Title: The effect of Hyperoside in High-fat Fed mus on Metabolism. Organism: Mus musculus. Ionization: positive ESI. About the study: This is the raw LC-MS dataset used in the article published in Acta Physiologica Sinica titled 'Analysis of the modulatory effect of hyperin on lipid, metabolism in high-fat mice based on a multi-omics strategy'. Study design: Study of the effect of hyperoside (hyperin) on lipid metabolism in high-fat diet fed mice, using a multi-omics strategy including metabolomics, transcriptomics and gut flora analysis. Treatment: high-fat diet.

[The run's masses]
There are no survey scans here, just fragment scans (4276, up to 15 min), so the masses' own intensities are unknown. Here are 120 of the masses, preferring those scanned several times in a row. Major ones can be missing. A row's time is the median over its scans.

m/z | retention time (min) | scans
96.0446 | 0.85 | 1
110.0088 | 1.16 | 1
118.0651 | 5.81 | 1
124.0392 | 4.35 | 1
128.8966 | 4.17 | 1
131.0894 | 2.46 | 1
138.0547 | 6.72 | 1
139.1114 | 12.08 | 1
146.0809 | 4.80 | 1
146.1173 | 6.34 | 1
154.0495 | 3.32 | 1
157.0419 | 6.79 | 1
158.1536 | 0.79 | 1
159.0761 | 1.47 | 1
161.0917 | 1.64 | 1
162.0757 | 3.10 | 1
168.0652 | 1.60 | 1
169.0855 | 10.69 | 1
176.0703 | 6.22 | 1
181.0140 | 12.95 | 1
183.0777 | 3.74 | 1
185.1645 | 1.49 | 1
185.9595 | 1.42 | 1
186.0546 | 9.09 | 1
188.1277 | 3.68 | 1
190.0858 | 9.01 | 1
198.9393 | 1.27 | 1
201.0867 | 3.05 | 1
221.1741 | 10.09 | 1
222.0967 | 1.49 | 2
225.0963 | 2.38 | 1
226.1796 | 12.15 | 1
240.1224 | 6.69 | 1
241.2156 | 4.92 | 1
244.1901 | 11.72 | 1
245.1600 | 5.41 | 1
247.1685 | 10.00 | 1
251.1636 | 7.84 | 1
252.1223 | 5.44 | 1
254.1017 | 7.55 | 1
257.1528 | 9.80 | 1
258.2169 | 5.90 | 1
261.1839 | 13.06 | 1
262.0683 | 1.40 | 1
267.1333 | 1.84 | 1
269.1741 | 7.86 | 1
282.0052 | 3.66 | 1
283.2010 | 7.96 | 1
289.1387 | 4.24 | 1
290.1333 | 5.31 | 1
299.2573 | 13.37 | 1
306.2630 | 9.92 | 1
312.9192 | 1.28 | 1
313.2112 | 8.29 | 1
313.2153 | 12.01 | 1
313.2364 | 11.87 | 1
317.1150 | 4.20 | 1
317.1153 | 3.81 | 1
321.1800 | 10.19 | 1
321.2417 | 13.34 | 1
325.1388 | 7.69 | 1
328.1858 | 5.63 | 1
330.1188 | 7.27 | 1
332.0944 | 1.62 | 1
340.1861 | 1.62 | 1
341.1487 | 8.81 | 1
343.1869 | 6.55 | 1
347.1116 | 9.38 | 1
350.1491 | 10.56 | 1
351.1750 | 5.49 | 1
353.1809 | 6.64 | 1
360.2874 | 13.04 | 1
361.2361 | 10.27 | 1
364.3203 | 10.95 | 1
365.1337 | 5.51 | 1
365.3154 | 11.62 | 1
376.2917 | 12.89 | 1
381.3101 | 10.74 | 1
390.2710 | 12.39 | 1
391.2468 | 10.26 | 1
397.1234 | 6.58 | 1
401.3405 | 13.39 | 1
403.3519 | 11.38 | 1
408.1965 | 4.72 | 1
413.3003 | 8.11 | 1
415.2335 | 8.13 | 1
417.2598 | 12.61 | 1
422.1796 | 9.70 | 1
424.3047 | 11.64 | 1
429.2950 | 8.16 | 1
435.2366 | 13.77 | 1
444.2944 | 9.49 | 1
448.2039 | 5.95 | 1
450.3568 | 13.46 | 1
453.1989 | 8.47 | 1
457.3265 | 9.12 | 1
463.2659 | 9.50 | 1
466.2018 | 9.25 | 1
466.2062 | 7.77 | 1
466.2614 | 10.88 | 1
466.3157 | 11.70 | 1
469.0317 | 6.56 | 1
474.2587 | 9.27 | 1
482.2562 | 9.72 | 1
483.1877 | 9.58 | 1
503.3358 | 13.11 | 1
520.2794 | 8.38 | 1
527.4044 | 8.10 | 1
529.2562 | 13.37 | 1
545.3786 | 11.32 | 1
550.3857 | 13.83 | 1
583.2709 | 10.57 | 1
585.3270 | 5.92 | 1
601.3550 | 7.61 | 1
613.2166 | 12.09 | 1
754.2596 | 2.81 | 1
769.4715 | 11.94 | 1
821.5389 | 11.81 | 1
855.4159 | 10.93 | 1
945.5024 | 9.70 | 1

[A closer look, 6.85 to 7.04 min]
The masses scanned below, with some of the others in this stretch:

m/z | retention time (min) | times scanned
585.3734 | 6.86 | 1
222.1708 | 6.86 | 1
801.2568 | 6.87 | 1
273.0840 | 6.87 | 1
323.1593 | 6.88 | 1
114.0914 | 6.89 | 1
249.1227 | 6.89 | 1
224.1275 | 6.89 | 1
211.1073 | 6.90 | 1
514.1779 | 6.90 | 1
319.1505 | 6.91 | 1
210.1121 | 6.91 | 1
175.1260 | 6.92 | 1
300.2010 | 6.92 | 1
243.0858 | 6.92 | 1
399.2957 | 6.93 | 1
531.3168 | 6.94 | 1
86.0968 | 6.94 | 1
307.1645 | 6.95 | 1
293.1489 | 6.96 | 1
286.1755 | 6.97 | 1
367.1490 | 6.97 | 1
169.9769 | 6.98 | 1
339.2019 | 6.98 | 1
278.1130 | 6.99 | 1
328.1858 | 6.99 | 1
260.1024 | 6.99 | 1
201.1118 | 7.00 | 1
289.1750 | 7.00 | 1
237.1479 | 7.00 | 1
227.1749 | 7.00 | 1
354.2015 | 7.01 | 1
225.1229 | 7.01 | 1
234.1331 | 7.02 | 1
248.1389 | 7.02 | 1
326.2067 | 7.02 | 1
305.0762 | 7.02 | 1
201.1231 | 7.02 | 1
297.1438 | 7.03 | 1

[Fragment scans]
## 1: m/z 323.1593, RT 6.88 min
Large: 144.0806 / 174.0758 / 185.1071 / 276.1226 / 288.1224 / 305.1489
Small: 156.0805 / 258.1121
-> Likely formula C16H22N2O5 ([M+H]+, ion C16H23N2O5+).
Annotated peaks: 305.1489 C16H21N2O4+ (H2O lost); 288.1224 C16H18NO4+ (H2O + NH3 lost); 276.1226 C15H18NO4+ (CH5NO lost); 258.1121 C15H16NO3+; 185.1071 C12H13N2+; 174.0758 C7H12NO4+; 156.0805 C11H10N+; 144.0806 C10H10N+
Chance of each structure for C16H22N2O5 [M+H]+: 7% OCC1OC(O)C(NCCc2c[nH]c3ccccc23)C(O)C1O (in silico); 6% NCCc1cn(C2OC(CO)C(O)C(O)C2O)c2ccccc12; 3% OCC1OC(NCCc2c[nH]c3ccccc23)C(O)C(O)C1O (in silico); 84% other

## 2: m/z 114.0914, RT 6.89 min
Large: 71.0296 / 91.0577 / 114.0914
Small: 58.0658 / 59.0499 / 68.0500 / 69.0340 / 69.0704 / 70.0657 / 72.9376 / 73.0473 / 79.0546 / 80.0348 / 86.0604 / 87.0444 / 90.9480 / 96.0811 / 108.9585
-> Likely formula C6H11NO ([M+H]+, ion C6H12NO+).

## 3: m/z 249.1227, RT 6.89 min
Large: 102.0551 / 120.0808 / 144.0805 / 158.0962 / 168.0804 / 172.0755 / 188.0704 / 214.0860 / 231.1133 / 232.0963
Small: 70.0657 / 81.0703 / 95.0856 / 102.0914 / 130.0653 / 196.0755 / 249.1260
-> Ion formula C13H17N2O3+; adduct and structure open.
Annotated peaks: 249.1260 C13H17N2O3+ precursor; 232.0963 C13H14NO3+ (NH3 lost); 231.1133 C13H15N2O2+ (H2O lost); 214.0860 C13H12NO2+ (H2O + NH3 lost); 196.0755 C13H10NO+ (2 H2O + NH3 lost); 188.0704 C11H10NO2+ (C2H7NO lost); 172.0755 C11H10NO+ (C2H7NO2 lost); 168.0804 C12H10N+; 158.0962 C11H12N+ (C2H5NO3 lost); 144.0805 C10H10N+; 130.0653 C9H8N+; 120.0808 C8H10N+; 102.0914 C5H12NO+; 102.0551 C4H8NO2+; 95.0856 C7H11+; 81.0703 C6H9+; 70.0657 C4H8N+
Chance of each structure for C13H16N2O3 [M+H]+: 20% 2-amino-3-[2-(2-hydroxyethyl)-1H-indol-3-yl]propanoic acid, NC(Cc1c(CCO)[nH]c2ccccc12)C(=O)O; 80% other

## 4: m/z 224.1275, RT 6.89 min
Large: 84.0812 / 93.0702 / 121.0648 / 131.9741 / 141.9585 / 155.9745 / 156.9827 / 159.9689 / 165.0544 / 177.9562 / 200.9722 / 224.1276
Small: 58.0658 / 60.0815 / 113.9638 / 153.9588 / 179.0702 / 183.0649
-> Ion formula probably C12H18NO3+.

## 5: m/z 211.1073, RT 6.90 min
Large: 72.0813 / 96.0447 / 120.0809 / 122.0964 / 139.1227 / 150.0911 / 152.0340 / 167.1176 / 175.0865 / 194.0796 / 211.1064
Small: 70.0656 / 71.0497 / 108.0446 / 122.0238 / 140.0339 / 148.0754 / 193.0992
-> Likely formula C10H14N2O3 ([M+H]+, ion C10H15N2O3+).
Annotated peaks: 211.1064 C10H15N2O3+ precursor; 175.0865 C10H11N2O+ (2 H2O lost); 167.1176 C9H15N2O+ (CO2 lost); 152.0340 C7H6NO3+ (C3H9N lost); 150.0911 C9H12NO+ (CH3NO2 lost); 148.0754 C9H10NO+ (CH5NO2 lost); 140.0339 C6H6NO3+ (C4H9N lost); 139.1227 C8H15N2+ (C2O3 lost); 122.0964 C8H12N+ (C2H3NO3 lost); 122.0238 C6H4NO2+ (C4H11NO lost); 120.0809 C8H10N+ (C2H5NO3 lost); 108.0446 C6H6NO+; 96.0447 C5H6NO+; 72.0813 C4H10N+; 71.0497 C4H7O+; 70.0656 C4H8N+
Chance of each structure for C10H14N2O3 [M+H]+: 12% NCCCCn1c(C=O)ccc1C(=O)O (in silico); 88% other

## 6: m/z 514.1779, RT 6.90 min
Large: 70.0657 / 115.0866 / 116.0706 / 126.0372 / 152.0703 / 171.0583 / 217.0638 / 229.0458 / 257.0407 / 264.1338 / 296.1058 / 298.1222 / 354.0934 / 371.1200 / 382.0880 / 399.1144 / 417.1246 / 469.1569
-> Likely formula C21H31N5O6S2 ([M+H]+, ion C21H32N5O6S2+). Likely class: Polypeptides.
Annotated peaks: 469.1569 C20H29N4O5S2+ (CH3NO lost); 399.1144 C16H23N4O4S2+; 382.0880 C16H20N3O4S2+; 371.1200 C15H23N4O3S2+; 354.0934 C15H20N3O3S2+; 298.1222 C13H20N3O3S+; 296.1058 C13H18N3O3S+; 264.1338 C13H18N3O3+; 257.0407 C10H13N2O2S2+; 171.0583 C7H11N2OS+; 152.0703 C8H10NO2+; 126.0372 C6H8NS+; 116.0706 C5H10NO2+; 115.0866 C5H11N2O+; 70.0657 C4H8N+
Chance of each structure for C21H31N5O6S2 [M+H]+: 15% NC1CSSCC(C(=O)N2CCCC2C(=O)O)NC(=O)C2CCCN2C(=O)C2CCCN2C1=O (in silico); 85% other

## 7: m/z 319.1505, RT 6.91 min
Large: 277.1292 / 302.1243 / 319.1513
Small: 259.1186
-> Ion formula probably C14H19N6O3+.
Annotated peaks: 319.1513 C14H19N6O3+ precursor; 302.1243 C14H16N5O3+ (NH3 lost); 277.1292 C13H17N4O3+ (CH2N2 lost); 259.1186 C13H15N4O2+ (CH4N2O lost)

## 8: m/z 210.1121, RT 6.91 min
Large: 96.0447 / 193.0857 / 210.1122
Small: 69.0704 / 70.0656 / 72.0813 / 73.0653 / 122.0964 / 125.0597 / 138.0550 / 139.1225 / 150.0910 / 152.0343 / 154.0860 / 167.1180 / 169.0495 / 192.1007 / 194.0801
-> Likely formula C11H15NO3 ([M+H]+, ion C11H16NO3+).
Annotated peaks: 210.1122 C11H16NO3+ precursor; 193.0857 C11H13O3+ (NH3 lost); 154.0860 C8H12NO2+ (C3H4O lost); 152.0343 C7H6NO3+ (C4H10 lost); 150.0910 C9H12NO+ (C2H4O2 lost); 138.0550 C7H8NO2+ (C4H8O lost); 125.0597 C7H9O2+ (C4H7NO lost); 122.0964 C8H12N+ (C3H4O3 lost); 96.0447 C5H6NO+; 73.0653 C4H9O+; 72.0813 C4H10N+; 70.0656 C4H8N+; 69.0704 C5H9+
Chance of each structure for C11H15NO3 [M+H]+: 7% CC(C)(N)COC(=O)c1ccc(O)cc1 (in silico); 5% CC(C)(N)COC(=O)c1ccccc1O (in silico); 5% CC(C)(N)COC(=O)c1cccc(O)c1 (in silico); 83% other

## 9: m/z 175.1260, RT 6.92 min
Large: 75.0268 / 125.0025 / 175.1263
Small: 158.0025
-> Likely formula C8H18N2S ([M+H]+, ion C8H19N2S+).
Annotated peaks: 175.1263 C8H19N2S+ precursor; 75.0268 C3H7S+
Chance of each structure for C8H18N2S [M+H]+: 39% N-(2-methylsulfanylethyl)piperidin-4-amine, CSCCNC1CCNCC1; 61% other

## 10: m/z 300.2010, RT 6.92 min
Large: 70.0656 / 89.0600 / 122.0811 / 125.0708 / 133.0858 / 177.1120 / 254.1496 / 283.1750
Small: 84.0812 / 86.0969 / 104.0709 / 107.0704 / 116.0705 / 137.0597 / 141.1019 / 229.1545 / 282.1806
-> [M+NH4]+ of C12H26O7: Hexaethylene glycol, OCCOCCOCCOCCOCCOCCO. Likely class: Organooxygen compounds.
Annotated peaks: 283.1750 C12H27O7+ (NH3 lost); 137.0597 C8H9O2+; 133.0858 C6H13O3+; 107.0704 C4H11O3+; 89.0600 C4H9O2+
Chance of each structure for C12H26O7 [M+NH4]+: 93% Hexaethylene glycol, OCCOCCOCCOCCOCCOCCO; 7% other

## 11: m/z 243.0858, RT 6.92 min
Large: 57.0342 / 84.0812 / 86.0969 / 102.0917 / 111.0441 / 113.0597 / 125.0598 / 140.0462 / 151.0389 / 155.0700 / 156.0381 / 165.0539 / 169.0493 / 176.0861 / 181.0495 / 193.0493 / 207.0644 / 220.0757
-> Precursor loses 2 H2O to 207.0644, C5H8O4 to 111.0441. By mass alone: 169.0493 C8H9O4+, 155.0700 C8H11O3+, 125.0598 C7H9O2+, 113.0597 C6H9O2+, 111.0441 C6H7O2+, 84.0812 C5H10N+. Possible markers: 84.0812 (lysine or pipecolate immonium). No formula scored well. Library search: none.

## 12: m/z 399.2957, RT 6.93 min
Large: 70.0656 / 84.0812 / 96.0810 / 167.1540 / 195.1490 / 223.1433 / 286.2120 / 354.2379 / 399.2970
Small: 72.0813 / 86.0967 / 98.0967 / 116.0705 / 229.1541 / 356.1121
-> Precursor loses C2H7N to 354.2379. By mass alone: 167.1540 C10H19N2+, 116.0705 C5H10NO2+, 98.0967 C6H12N+, 96.0810 C6H10N+, 86.0967 C5H12N+, 84.0812 C5H10N+. Possible markers: 84.0812 (lysine or pipecolate immonium). Tentative formulas, best first: C20H39N4O4+ 0.45. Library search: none.

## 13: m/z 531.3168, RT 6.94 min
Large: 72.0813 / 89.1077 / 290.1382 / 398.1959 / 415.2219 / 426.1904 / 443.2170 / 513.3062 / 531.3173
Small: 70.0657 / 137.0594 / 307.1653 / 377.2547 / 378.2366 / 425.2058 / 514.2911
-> Likely formula C28H42N4O6 ([M+H]+, ion C28H43N4O6+).
Annotated peaks: 531.3173 C28H43N4O6+ precursor; 514.2911 C28H40N3O6+ (NH3 lost); 513.3062 C28H41N4O5+ (H2O lost); 443.2170 C24H31N2O6+ (C4H12N2 lost); 415.2219 C23H31N2O5+; 398.1959 C23H28NO5+; 377.2547 C20H33N4O3+; 307.1653 C16H23N2O4+; 290.1382 C16H20NO4+; 137.0594 C8H9O2+; 89.1077 C4H13N2+; 72.0813 C4H10N+; 70.0657 C4H8N+

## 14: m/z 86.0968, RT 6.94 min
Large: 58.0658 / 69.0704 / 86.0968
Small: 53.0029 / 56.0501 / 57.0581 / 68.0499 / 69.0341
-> Precursor loses NH3 to 69.0704, C2H4 to 58.0658. No formula scored well. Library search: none.

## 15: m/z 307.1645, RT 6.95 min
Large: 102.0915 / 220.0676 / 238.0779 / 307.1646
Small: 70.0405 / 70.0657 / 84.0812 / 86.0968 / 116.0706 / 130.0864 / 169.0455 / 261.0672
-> Ion formula probably C16H23N2O4+. This spectrum alone may not be enough to confirm it.
Annotated peaks: 307.1646 C16H23N2O4+ precursor; 130.0864 C6H12NO2+; 116.0706 C5H10NO2+; 102.0915 C5H12NO+; 86.0968 C5H12N+; 84.0812 C5H10N+; 70.0657 C4H8N+

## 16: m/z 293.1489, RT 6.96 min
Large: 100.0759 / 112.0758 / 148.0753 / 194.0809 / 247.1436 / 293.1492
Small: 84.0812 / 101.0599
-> Likely formula C15H20N2O4 ([M+H]+, ion C15H21N2O4+). Likely class: Carboxylic acids and derivatives.
Annotated peaks: 293.1492 C15H21N2O4+ precursor; 247.1436 C14H19N2O2+ (CH2O2 lost); 194.0809 C10H12NO3+ (C5H9NO lost); 148.0753 C9H10NO+; 112.0758 C6H10NO+; 101.0599 C5H9O2+; 100.0759 C5H10NO+; 84.0812 C5H10N+

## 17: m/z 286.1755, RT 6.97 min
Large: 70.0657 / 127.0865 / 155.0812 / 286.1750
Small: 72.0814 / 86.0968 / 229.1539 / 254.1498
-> Likely formula C13H23N3O4 ([M+H]+, ion C13H24N3O4+).
Annotated peaks: 286.1750 C13H24N3O4+ precursor; 254.1498 C12H20N3O3+ (CH4O lost); 229.1539 C11H21N2O3+ (C2H3NO lost); 155.0812 C7H11N2O2+; 127.0865 C6H11N2O+; 86.0968 C5H12N+; 72.0814 C4H10N+; 70.0657 C4H8N+
Chance of each structure for C13H23N3O4 [M+H]+: 16% Gly-Pro-Ile, CCC(C)C(NC(=O)C1CCCN1C(=O)CN)C(=O)O; 10% Gly-Pro-Leu, CC(C)CC(NC(=O)C1CCCN1C(=O)CN)C(=O)O; 74% other

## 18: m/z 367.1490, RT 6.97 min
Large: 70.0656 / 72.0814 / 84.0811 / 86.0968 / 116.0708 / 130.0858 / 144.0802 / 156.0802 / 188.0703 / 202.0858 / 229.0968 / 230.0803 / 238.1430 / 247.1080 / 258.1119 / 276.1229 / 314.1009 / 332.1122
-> Tentatively 1-beta-D-Glucopyranosyl-L-tryptophan, NC(Cc1cn(C2OC(CO)C(O)C(O)C2O)c2ccccc12)C(=O)O or a related isomer (C17H22N2O7, [M+H]+).
Annotated peaks: 332.1122 C17H18NO6+ (H2O + NH3 lost); 276.1229 C15H18NO4+ (C2H5NO3 lost); 258.1119 C15H16NO3+; 247.1080 C13H15N2O3+; 238.1430 C13H20NO3+; 230.0803 C13H12NO3+; 229.0968 C13H13N2O2+; 202.0858 C12H12NO2+; 188.0703 C11H10NO2+; 156.0802 C11H10N+; 144.0802 C10H10N+; 130.0858 C6H12NO2+; 116.0708 C5H10NO2+; 86.0968 C5H12N+; 84.0811 C5H10N+; 72.0814 C4H10N+; 70.0656 C4H8N+
Chance of each structure for C17H22N2O7 [M+H]+: 20% 1-beta-D-Glucopyranosyl-L-tryptophan, NC(Cc1cn(C2OC(CO)C(O)C(O)C2O)c2ccccc12)C(=O)O; 7% Tryptophan 2-C-mannoside, NC(Cc1c(C2OC(CO)C(O)C(O)C2O)[nH]c2ccccc12)C(=O)O; 73% other

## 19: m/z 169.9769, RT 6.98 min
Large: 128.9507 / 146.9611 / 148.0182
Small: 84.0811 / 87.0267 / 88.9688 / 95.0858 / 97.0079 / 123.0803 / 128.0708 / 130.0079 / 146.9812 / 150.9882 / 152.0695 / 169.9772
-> Probably not a sample metabolite as such: iron adduct ion, FeC4H6N2O2+.

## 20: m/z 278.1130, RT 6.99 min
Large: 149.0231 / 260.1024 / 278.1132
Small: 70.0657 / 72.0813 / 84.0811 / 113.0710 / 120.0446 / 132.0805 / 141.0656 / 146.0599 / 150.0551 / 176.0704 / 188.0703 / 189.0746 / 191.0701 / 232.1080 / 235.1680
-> Likely formula C13H15N3O4 ([M+H]+, ion C13H16N3O4+).
Annotated peaks: 278.1132 C13H16N3O4+ precursor; 260.1024 C13H14N3O3+ (H2O lost); 232.1080 C12H14N3O2+ (CH2O2 lost); 191.0701 C11H11O3+ (C2H5N3O lost); 188.0703 C11H10NO2+ (C2H6N2O2 lost); 176.0704 C10H10NO2+; 150.0551 C8H8NO2+; 149.0231 C8H5O3+; 146.0599 C9H8NO+; 141.0656 C6H9N2O2+; 132.0805 C9H10N+; 120.0446 C7H6NO+; 113.0710 C5H9N2O+; 84.0811 C5H10N+; 72.0813 C4H10N+; 70.0657 C4H8N+

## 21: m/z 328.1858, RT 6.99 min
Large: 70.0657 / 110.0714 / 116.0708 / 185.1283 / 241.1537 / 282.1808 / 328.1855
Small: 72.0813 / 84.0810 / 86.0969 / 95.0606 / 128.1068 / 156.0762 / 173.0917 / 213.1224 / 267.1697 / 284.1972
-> Likely formula C15H25N3O5 ([M+H]+, ion C15H26N3O5+). Likely class: Carboxylic acids and derivatives.
Annotated peaks: 328.1855 C15H26N3O5+ precursor; 284.1972 C14H26N3O3+ (CO2 lost); 282.1808 C14H24N3O3+ (CH2O2 lost); 267.1697 C14H23N2O3+ (CH3NO2 lost); 241.1537 C12H21N2O3+ (C3H5NO2 lost); 213.1224 C10H17N2O3+; 185.1283 C9H17N2O2+; 173.0917 C7H13N2O3+; 156.0762 C6H10N3O2+; 128.1068 C7H14NO+; 116.0708 C5H10NO2+; 110.0714 C5H8N3+; 95.0606 C5H7N2+; 86.0969 C5H12N+; 84.0810 C5H10N+; 72.0813 C4H10N+; 70.0657 C4H8N+
Chance of each structure for C15H25N3O5 [M+H]+: 11% O=C(CCCCCCC(O)CO)NC(Cc1cnc[nH]1)C(=O)O (in silico); 89% other

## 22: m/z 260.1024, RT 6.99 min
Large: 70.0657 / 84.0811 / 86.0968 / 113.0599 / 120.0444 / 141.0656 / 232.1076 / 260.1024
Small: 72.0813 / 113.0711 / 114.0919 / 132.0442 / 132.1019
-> Comes out with scan 20, and the two masses fit one molecule, C13H15N3O4, as [M+H]+ there and [M+H-H2O]+ here. That would make the ion C13H14N3O3+.
Annotated peaks: 260.1024 C13H14N3O3+ precursor; 232.1076 C12H14N3O2+ (CO lost); 141.0656 C6H9N2O2+; 132.0442 C8H6NO+; 120.0444 C7H6NO+; 113.0711 C5H9N2O+; 113.0599 C6H9O2+; 84.0811 C5H10N+; 70.0657 C4H8N+

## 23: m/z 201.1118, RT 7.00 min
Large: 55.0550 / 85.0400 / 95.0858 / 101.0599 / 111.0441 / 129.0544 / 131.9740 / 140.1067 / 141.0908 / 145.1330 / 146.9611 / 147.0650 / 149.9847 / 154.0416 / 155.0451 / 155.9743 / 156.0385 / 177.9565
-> The ion at 101.0599 would be the monomer if this is a proton-bound dimer. Precursor loses C2H4O2 to 141.0908, C6H10O4 to 55.0550. By mass alone: 147.0650 C6H11O4+, 141.0908 C8H13O2+, 140.1067 C8H14NO+, 129.0544 C6H9O3+, 111.0441 C6H7O2+, 101.0599 C5H9O2+, 95.0858 C7H11+. No formula scored well. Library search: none.

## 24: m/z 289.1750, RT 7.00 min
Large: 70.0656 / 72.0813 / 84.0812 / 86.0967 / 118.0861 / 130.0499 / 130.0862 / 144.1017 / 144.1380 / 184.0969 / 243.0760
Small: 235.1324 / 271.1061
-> Likely formula C13H24N2O5 ([M+H]+, ion C13H25N2O5+). Likely class: Carboxylic acids and derivatives.
Annotated peaks: 184.0969 C9H14NO3+; 144.1380 C8H18NO+; 144.1017 C7H14NO2+; 130.0862 C6H12NO2+; 130.0499 C5H8NO3+; 118.0861 C5H12NO2+; 86.0967 C5H12N+; 84.0812 C5H10N+; 72.0813 C4H10N+; 70.0656 C4H8N+

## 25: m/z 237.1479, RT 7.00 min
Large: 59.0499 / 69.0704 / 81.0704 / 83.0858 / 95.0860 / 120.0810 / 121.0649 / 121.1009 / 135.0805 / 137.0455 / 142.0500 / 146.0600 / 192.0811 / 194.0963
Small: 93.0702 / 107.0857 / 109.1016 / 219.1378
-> By mass alone: 135.0805 C9H11O+, 121.1009 C9H13+, 121.0649 C8H9O+, 109.1016 C8H13+, 107.0857 C8H11+, 95.0860 C7H11+, 93.0702 C7H9+, 83.0858 C6H11+. No formula scored well. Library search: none.

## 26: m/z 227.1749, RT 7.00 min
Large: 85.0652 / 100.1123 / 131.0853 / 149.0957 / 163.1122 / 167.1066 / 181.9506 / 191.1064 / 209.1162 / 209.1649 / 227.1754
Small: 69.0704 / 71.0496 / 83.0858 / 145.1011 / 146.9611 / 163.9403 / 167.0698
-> Ion formula probably C12H23N2O2+.
Annotated peaks: 227.1754 C12H23N2O2+ precursor; 209.1649 C12H21N2O+ (H2O lost); 167.1066 C10H15O2+ (C2H8N2 lost); 163.1122 C11H15O+; 149.0957 C10H13O+; 145.1011 C11H13+; 131.0853 C10H11+; 100.1123 C6H14N+; 85.0652 C5H9O+; 83.0858 C6H11+; 71.0496 C4H7O+; 69.0704 C5H9+

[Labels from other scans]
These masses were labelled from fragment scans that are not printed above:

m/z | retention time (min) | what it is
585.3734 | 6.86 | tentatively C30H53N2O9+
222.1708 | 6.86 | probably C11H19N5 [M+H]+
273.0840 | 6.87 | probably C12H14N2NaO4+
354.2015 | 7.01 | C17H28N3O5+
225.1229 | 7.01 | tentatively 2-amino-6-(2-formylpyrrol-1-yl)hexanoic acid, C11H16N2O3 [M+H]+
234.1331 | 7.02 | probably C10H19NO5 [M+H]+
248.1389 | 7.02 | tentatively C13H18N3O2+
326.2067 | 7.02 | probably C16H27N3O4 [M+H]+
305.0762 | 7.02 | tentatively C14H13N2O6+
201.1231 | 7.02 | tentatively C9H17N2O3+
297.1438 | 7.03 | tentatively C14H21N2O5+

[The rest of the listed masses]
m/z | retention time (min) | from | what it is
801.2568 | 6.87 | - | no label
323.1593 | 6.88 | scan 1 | probably C16H22N2O5 [M+H]+
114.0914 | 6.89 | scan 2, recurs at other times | probably C6H11NO [M+H]+ (perhaps background, or a peak's tail)
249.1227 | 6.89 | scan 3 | C13H17N2O3+
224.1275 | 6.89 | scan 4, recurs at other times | tentatively C12H18NO3+ (perhaps background, or a peak's tail)
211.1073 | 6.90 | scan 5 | probably C10H14N2O3 [M+H]+
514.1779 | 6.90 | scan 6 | probably C21H31N5O6S2 [M+H]+
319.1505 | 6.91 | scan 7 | tentatively C14H19N6O3+
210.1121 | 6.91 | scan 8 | probably C11H15NO3 [M+H]+
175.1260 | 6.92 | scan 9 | probably C8H18N2S [M+H]+
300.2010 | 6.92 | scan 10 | Hexaethylene glycol, C12H26O7 [M+NH4]+, usually a lab contaminant
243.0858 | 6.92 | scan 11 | no label
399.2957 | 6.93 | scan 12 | no label
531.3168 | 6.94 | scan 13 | probably C28H42N4O6 [M+H]+
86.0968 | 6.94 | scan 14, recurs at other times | no label (perhaps background, or a peak's tail)
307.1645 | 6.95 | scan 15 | tentatively C16H23N2O4+
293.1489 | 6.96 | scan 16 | probably C15H20N2O4 [M+H]+
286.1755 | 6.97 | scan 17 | probably C13H23N3O4 [M+H]+
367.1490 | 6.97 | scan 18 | tentatively 1-beta-D-Glucopyranosyl-L-tryptophan or an isomer, C17H22N2O7 [M+H]+
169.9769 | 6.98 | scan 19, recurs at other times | probably an iron adduct ion (perhaps background, or a peak's tail)
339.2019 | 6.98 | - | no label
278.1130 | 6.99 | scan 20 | probably C13H15N3O4 [M+H]+
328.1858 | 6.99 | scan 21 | probably C15H25N3O5 [M+H]+
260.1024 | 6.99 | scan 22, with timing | probably [M+H-H2O]+ of the molecule that gives 278.1130 (C13H15N3O4)
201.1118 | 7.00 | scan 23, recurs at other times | no label (perhaps background, or a peak's tail)
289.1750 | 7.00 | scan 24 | probably C13H24N2O5 [M+H]+
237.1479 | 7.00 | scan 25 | no label
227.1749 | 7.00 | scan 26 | tentatively C12H23N2O2+

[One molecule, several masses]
- At 6.99 min, 2 masses probably come from one molecule, C13H15N3O4: 278.1130 [M+H]+ and 260.1024 [M+H-H2O]+.